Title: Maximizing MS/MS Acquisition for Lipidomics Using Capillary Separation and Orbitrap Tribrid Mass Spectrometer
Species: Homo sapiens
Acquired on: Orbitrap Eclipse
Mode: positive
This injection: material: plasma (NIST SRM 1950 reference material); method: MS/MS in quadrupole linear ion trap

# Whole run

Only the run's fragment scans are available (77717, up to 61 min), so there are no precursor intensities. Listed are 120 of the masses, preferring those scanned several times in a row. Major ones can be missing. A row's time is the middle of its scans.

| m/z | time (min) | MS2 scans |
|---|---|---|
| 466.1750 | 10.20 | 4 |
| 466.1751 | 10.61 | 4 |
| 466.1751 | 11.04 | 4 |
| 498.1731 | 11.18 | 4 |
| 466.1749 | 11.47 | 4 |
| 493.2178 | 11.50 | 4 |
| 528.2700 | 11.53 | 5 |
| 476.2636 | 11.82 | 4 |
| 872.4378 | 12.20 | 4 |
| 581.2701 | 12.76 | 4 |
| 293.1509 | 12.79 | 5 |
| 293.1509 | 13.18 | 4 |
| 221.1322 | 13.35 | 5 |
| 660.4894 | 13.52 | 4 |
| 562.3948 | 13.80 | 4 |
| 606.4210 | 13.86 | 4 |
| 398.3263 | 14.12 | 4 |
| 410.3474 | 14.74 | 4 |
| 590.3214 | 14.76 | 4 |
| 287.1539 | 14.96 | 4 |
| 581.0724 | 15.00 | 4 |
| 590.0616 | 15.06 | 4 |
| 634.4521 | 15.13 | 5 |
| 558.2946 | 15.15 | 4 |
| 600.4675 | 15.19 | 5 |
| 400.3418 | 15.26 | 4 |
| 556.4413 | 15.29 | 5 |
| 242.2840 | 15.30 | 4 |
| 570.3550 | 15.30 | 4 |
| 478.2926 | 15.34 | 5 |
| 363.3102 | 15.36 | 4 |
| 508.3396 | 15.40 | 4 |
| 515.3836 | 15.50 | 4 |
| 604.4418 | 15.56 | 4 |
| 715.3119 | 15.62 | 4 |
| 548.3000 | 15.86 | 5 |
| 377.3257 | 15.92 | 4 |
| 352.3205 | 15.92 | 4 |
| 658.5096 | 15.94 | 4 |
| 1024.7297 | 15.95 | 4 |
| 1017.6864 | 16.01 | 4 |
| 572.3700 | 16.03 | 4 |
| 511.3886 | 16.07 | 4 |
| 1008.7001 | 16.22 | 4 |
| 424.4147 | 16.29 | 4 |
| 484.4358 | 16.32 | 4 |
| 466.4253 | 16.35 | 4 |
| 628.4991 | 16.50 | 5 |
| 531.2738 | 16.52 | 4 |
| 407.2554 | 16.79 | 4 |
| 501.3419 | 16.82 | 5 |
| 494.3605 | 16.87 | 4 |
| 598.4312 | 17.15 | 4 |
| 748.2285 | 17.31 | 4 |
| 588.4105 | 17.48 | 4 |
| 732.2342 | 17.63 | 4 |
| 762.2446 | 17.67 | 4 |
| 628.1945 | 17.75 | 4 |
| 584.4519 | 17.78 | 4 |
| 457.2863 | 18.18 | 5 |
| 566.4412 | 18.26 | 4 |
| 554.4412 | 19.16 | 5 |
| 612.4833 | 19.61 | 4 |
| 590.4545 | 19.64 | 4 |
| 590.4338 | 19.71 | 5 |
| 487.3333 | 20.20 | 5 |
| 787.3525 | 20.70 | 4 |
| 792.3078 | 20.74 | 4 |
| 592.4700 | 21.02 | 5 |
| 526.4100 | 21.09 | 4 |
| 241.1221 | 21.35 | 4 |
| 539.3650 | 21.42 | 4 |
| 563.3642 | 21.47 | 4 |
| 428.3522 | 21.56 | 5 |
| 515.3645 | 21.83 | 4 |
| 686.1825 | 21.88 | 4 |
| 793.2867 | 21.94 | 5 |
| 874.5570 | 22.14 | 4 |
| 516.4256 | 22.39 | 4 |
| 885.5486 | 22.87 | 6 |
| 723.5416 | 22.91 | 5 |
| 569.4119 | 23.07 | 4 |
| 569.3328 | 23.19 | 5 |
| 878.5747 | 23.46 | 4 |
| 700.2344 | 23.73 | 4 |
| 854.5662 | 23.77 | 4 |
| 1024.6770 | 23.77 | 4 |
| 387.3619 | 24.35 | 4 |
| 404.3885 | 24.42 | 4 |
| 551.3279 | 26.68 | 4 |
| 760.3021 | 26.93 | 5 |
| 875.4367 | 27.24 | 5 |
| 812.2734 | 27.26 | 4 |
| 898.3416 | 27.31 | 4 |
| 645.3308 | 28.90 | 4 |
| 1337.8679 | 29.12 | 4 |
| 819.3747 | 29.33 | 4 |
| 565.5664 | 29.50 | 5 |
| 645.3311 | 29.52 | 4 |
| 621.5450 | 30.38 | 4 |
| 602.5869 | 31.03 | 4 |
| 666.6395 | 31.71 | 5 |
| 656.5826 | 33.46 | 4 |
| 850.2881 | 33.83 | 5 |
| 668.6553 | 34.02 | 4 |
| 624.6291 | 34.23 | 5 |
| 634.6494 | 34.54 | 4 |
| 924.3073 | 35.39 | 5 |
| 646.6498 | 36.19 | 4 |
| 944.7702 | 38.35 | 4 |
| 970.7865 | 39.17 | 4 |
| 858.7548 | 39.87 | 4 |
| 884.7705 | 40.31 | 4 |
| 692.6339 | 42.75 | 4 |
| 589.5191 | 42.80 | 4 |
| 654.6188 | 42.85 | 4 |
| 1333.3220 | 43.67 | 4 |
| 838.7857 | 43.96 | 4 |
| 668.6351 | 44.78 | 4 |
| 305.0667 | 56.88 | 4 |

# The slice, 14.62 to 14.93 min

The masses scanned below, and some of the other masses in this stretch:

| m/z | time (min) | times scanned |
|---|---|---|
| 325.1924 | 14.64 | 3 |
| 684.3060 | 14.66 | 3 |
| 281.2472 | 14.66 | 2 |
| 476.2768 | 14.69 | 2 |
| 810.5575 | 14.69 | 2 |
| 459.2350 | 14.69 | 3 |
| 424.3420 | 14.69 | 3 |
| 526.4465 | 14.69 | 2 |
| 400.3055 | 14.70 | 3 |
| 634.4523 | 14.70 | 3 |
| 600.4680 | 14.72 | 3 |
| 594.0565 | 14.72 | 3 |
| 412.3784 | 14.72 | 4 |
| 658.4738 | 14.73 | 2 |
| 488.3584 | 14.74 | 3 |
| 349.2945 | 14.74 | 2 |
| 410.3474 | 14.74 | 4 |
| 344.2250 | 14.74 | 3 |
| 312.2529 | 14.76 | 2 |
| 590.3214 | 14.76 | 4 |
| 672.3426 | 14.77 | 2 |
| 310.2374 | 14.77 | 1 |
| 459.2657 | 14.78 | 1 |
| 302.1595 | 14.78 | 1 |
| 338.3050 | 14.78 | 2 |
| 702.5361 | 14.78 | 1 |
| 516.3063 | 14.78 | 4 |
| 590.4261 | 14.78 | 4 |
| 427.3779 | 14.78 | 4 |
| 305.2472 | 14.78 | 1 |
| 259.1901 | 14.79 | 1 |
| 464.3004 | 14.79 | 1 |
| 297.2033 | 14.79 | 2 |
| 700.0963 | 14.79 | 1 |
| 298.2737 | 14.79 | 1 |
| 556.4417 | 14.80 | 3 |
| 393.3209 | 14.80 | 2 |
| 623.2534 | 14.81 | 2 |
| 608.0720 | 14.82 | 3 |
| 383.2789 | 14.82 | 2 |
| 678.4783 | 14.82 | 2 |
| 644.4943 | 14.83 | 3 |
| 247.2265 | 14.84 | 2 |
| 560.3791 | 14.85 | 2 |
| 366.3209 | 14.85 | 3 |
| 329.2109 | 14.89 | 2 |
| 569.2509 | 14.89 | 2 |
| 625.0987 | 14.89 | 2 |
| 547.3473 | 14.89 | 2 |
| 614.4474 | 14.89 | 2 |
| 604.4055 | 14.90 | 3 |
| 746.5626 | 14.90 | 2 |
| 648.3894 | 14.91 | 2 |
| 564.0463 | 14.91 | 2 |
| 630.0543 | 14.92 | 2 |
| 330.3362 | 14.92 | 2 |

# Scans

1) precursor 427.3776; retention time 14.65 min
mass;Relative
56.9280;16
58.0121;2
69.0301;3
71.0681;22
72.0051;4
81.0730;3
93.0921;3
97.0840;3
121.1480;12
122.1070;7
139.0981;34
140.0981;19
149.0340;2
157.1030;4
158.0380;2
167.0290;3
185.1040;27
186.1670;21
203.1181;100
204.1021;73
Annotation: Tentative composition C26H51O4+. This scan alone may not settle the call. Some main peaks are unassigned, so the spectrum may be mixed.

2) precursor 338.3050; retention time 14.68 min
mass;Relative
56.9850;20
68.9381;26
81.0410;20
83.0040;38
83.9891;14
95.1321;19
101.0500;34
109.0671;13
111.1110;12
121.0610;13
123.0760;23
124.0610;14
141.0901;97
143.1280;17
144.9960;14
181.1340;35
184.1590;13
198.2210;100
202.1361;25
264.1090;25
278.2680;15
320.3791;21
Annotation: Tentative composition C21H40NO2+.

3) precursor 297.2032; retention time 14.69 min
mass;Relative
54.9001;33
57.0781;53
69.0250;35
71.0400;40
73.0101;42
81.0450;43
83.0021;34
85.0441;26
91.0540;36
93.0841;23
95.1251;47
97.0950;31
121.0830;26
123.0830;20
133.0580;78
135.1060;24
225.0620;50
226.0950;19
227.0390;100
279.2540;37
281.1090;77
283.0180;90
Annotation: No confident formula. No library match.

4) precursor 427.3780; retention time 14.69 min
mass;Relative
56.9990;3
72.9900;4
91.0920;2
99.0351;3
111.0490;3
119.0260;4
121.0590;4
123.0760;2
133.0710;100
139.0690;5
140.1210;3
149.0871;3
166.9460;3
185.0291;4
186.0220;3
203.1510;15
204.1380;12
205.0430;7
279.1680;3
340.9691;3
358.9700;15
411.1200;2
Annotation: Composition C26H51O4+; not identified further. This scan alone may not settle the call. Some main peaks are unassigned, so the spectrum may be mixed.

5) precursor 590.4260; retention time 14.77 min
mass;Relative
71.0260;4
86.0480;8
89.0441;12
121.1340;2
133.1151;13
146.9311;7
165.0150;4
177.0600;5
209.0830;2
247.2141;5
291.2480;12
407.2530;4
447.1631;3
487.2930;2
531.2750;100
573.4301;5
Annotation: Composition C31H60NO9+; not identified further. This scan alone may not settle the call. Some main peaks are unassigned, so the spectrum may be mixed.

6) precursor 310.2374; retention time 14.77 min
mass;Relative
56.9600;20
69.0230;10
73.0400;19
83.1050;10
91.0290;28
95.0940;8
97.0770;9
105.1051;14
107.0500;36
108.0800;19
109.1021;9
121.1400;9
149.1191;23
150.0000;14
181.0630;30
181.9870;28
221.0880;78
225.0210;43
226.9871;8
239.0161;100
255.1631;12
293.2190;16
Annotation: Tentative composition C18H32NO3+. Some main peaks are unassigned, so the spectrum may be mixed.

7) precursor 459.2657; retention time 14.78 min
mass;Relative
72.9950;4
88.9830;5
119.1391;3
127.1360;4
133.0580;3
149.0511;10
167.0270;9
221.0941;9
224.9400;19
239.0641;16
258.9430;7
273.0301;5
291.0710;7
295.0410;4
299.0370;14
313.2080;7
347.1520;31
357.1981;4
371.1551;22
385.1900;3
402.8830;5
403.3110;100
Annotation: Likely siloxane background ion. This scan alone may not settle the call. Confidence 0.93.

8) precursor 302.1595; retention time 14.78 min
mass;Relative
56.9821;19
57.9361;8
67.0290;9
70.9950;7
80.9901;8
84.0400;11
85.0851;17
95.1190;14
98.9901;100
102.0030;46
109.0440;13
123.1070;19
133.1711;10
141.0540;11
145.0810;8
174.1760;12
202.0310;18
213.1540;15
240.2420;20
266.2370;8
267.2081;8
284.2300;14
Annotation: Composition C14H24NO6+; not identified further. This scan alone may not settle the call. Some main peaks are unassigned, so the spectrum may be mixed.

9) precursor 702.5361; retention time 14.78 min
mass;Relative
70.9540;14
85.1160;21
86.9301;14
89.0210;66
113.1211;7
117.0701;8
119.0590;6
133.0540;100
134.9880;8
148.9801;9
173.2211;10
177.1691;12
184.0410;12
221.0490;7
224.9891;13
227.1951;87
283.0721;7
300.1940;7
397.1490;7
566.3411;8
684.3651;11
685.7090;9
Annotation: No confident formula. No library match.

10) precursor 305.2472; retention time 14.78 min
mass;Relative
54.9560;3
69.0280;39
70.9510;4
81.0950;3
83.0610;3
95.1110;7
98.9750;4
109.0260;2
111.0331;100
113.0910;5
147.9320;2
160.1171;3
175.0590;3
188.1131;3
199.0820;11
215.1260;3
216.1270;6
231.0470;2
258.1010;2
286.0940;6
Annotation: Tentative composition C20H33O2+. This scan alone may not settle the call. Some main peaks are unassigned, so the spectrum may be mixed.

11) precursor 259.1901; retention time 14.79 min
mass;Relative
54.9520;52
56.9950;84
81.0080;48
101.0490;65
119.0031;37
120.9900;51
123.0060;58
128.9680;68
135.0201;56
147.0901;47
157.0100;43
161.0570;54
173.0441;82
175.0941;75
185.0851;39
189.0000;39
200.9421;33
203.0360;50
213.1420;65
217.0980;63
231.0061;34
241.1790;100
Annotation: Tentative composition C14H27O4+.

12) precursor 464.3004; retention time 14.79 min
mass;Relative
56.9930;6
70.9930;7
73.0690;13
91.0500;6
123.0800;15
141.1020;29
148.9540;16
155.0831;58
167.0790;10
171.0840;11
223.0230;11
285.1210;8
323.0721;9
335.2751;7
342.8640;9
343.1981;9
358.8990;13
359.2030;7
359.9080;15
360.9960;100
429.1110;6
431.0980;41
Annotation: Tentative composition C26H42NO6+. Some main peaks are unassigned, so the spectrum may be mixed.

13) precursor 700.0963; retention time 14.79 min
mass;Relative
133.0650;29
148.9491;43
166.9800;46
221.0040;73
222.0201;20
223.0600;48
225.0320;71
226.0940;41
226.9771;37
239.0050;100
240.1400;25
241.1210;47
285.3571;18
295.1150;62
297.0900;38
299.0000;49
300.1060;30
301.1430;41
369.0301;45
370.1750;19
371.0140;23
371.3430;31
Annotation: Formula only (level 4): C20H22FN7O20, [M+H]+.
Fragment ions:
  226.0940: C5H13FN5O4+
  226.9771: C3H3N2O10+

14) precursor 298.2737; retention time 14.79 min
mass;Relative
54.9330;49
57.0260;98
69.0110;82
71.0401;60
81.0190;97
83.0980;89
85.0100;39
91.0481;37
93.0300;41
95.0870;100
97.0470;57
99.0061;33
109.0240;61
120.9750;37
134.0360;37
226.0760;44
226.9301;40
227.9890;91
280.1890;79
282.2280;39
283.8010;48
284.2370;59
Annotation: Tentative composition C18H36NO2+. Some main peaks are unassigned, so the spectrum may be mixed.

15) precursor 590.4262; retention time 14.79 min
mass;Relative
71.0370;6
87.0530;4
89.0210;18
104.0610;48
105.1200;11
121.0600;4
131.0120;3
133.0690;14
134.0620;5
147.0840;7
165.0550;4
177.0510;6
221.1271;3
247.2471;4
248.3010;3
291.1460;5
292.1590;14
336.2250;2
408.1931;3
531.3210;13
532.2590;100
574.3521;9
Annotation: Composition C31H60NO9+; not identified further. This scan alone may not settle the call. Some main peaks are unassigned, so the spectrum may be mixed.

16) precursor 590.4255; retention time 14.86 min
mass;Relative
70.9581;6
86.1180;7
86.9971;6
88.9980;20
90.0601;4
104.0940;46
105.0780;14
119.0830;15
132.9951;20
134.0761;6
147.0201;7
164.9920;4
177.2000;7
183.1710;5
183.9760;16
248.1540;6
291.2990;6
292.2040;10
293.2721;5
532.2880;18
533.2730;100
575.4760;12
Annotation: Tentative composition C31H60NO9+. This scan alone may not settle the call. Some main peaks are unassigned, so the spectrum may be mixed.

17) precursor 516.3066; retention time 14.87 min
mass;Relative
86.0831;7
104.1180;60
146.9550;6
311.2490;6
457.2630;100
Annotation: Tentative composition C24H48NNaO7P+. This scan alone may not settle the call. Some main peaks are unassigned, so the spectrum may be mixed.

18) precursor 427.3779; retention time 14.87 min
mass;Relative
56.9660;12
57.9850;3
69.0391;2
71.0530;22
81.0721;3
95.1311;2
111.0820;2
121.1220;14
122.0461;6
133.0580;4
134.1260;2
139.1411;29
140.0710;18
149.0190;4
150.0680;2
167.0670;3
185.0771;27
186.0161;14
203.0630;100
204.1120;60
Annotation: Composition C26H51O4+; not identified further. This scan alone may not settle the call. Some main peaks are unassigned, so the spectrum may be mixed.

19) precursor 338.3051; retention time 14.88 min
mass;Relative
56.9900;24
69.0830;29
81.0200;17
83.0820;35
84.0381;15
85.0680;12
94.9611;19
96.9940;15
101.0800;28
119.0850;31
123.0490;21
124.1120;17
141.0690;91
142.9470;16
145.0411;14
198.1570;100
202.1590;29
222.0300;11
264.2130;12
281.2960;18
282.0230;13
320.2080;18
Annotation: Tentative composition C21H40NO2+.

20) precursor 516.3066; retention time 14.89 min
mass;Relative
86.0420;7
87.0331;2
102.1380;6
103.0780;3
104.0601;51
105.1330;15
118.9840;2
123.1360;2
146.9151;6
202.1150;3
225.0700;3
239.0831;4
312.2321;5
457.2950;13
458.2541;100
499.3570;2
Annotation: Tentative composition C24H48NNaO7P+. This scan alone may not settle the call. Some main peaks are unassigned, so the spectrum may be mixed.

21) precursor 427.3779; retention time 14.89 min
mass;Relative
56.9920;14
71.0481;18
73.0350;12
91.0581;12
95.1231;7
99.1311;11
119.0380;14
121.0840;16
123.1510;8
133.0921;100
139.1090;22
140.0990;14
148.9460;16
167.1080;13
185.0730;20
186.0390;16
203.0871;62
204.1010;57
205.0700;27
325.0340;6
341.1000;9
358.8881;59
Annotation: Composition C26H51O4+; not identified further. This scan alone may not settle the call. Some main peaks are unassigned, so the spectrum may be mixed.

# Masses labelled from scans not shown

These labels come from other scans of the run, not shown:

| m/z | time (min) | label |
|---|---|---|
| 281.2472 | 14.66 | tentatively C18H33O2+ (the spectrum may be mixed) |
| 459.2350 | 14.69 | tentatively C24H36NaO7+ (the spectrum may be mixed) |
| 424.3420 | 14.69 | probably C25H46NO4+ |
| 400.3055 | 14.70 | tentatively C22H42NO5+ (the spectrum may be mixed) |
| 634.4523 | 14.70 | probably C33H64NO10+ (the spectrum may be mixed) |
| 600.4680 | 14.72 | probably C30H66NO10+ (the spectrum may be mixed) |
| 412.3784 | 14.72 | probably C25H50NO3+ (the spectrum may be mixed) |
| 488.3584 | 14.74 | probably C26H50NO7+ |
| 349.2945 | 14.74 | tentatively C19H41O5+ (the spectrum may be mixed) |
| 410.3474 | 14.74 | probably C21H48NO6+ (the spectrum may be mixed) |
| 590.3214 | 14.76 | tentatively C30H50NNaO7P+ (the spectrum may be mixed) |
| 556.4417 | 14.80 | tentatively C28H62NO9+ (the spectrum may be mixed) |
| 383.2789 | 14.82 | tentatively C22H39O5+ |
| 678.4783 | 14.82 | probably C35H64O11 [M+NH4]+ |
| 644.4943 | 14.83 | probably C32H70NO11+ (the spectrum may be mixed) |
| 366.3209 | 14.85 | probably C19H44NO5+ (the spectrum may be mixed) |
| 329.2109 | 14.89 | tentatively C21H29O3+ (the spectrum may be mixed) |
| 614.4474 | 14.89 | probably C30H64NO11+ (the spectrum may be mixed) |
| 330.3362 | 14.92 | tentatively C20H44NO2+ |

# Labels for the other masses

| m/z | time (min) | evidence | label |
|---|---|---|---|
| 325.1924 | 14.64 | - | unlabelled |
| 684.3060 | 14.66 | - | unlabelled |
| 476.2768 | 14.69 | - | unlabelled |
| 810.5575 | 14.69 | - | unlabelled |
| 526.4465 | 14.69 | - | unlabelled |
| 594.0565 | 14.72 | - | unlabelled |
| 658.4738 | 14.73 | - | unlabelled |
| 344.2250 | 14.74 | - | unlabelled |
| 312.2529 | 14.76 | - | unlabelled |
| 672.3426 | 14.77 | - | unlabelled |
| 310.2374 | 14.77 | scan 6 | tentatively C18H32NO3+ (the spectrum may be mixed) |
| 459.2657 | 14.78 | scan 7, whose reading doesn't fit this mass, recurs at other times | unlabelled (perhaps background, or a peak's tail) |
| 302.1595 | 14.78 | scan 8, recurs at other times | probably C14H24NO6+ (the spectrum may be mixed) (perhaps background, or a peak's tail) |
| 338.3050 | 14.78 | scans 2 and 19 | tentatively C21H40NO2+ |
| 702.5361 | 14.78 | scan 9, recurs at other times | unlabelled (perhaps background, or a peak's tail) |
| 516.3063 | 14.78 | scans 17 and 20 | tentatively C24H48NNaO7P+ (the spectrum may be mixed) |
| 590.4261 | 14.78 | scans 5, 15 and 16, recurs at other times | probably C31H60NO9+ (the spectrum may be mixed) (perhaps background, or a peak's tail) |
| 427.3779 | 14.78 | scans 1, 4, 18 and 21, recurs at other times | tentatively C26H51O4+ (the spectrum may be mixed) (perhaps background, or a peak's tail) |
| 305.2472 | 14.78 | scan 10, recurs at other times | tentatively C20H33O2+ (the spectrum may be mixed) (perhaps background, or a peak's tail) |
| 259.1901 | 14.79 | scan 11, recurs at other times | tentatively C14H27O4+ (perhaps background, or a peak's tail) |
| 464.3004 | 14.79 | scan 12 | tentatively C26H42NO6+ (the spectrum may be mixed) |
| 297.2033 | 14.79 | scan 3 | unlabelled |
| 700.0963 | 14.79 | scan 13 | probably C20H22FN7O20 [M+H]+ |
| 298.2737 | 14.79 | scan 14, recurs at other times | tentatively C18H36NO2+ (the spectrum may be mixed) (perhaps background, or a peak's tail) |
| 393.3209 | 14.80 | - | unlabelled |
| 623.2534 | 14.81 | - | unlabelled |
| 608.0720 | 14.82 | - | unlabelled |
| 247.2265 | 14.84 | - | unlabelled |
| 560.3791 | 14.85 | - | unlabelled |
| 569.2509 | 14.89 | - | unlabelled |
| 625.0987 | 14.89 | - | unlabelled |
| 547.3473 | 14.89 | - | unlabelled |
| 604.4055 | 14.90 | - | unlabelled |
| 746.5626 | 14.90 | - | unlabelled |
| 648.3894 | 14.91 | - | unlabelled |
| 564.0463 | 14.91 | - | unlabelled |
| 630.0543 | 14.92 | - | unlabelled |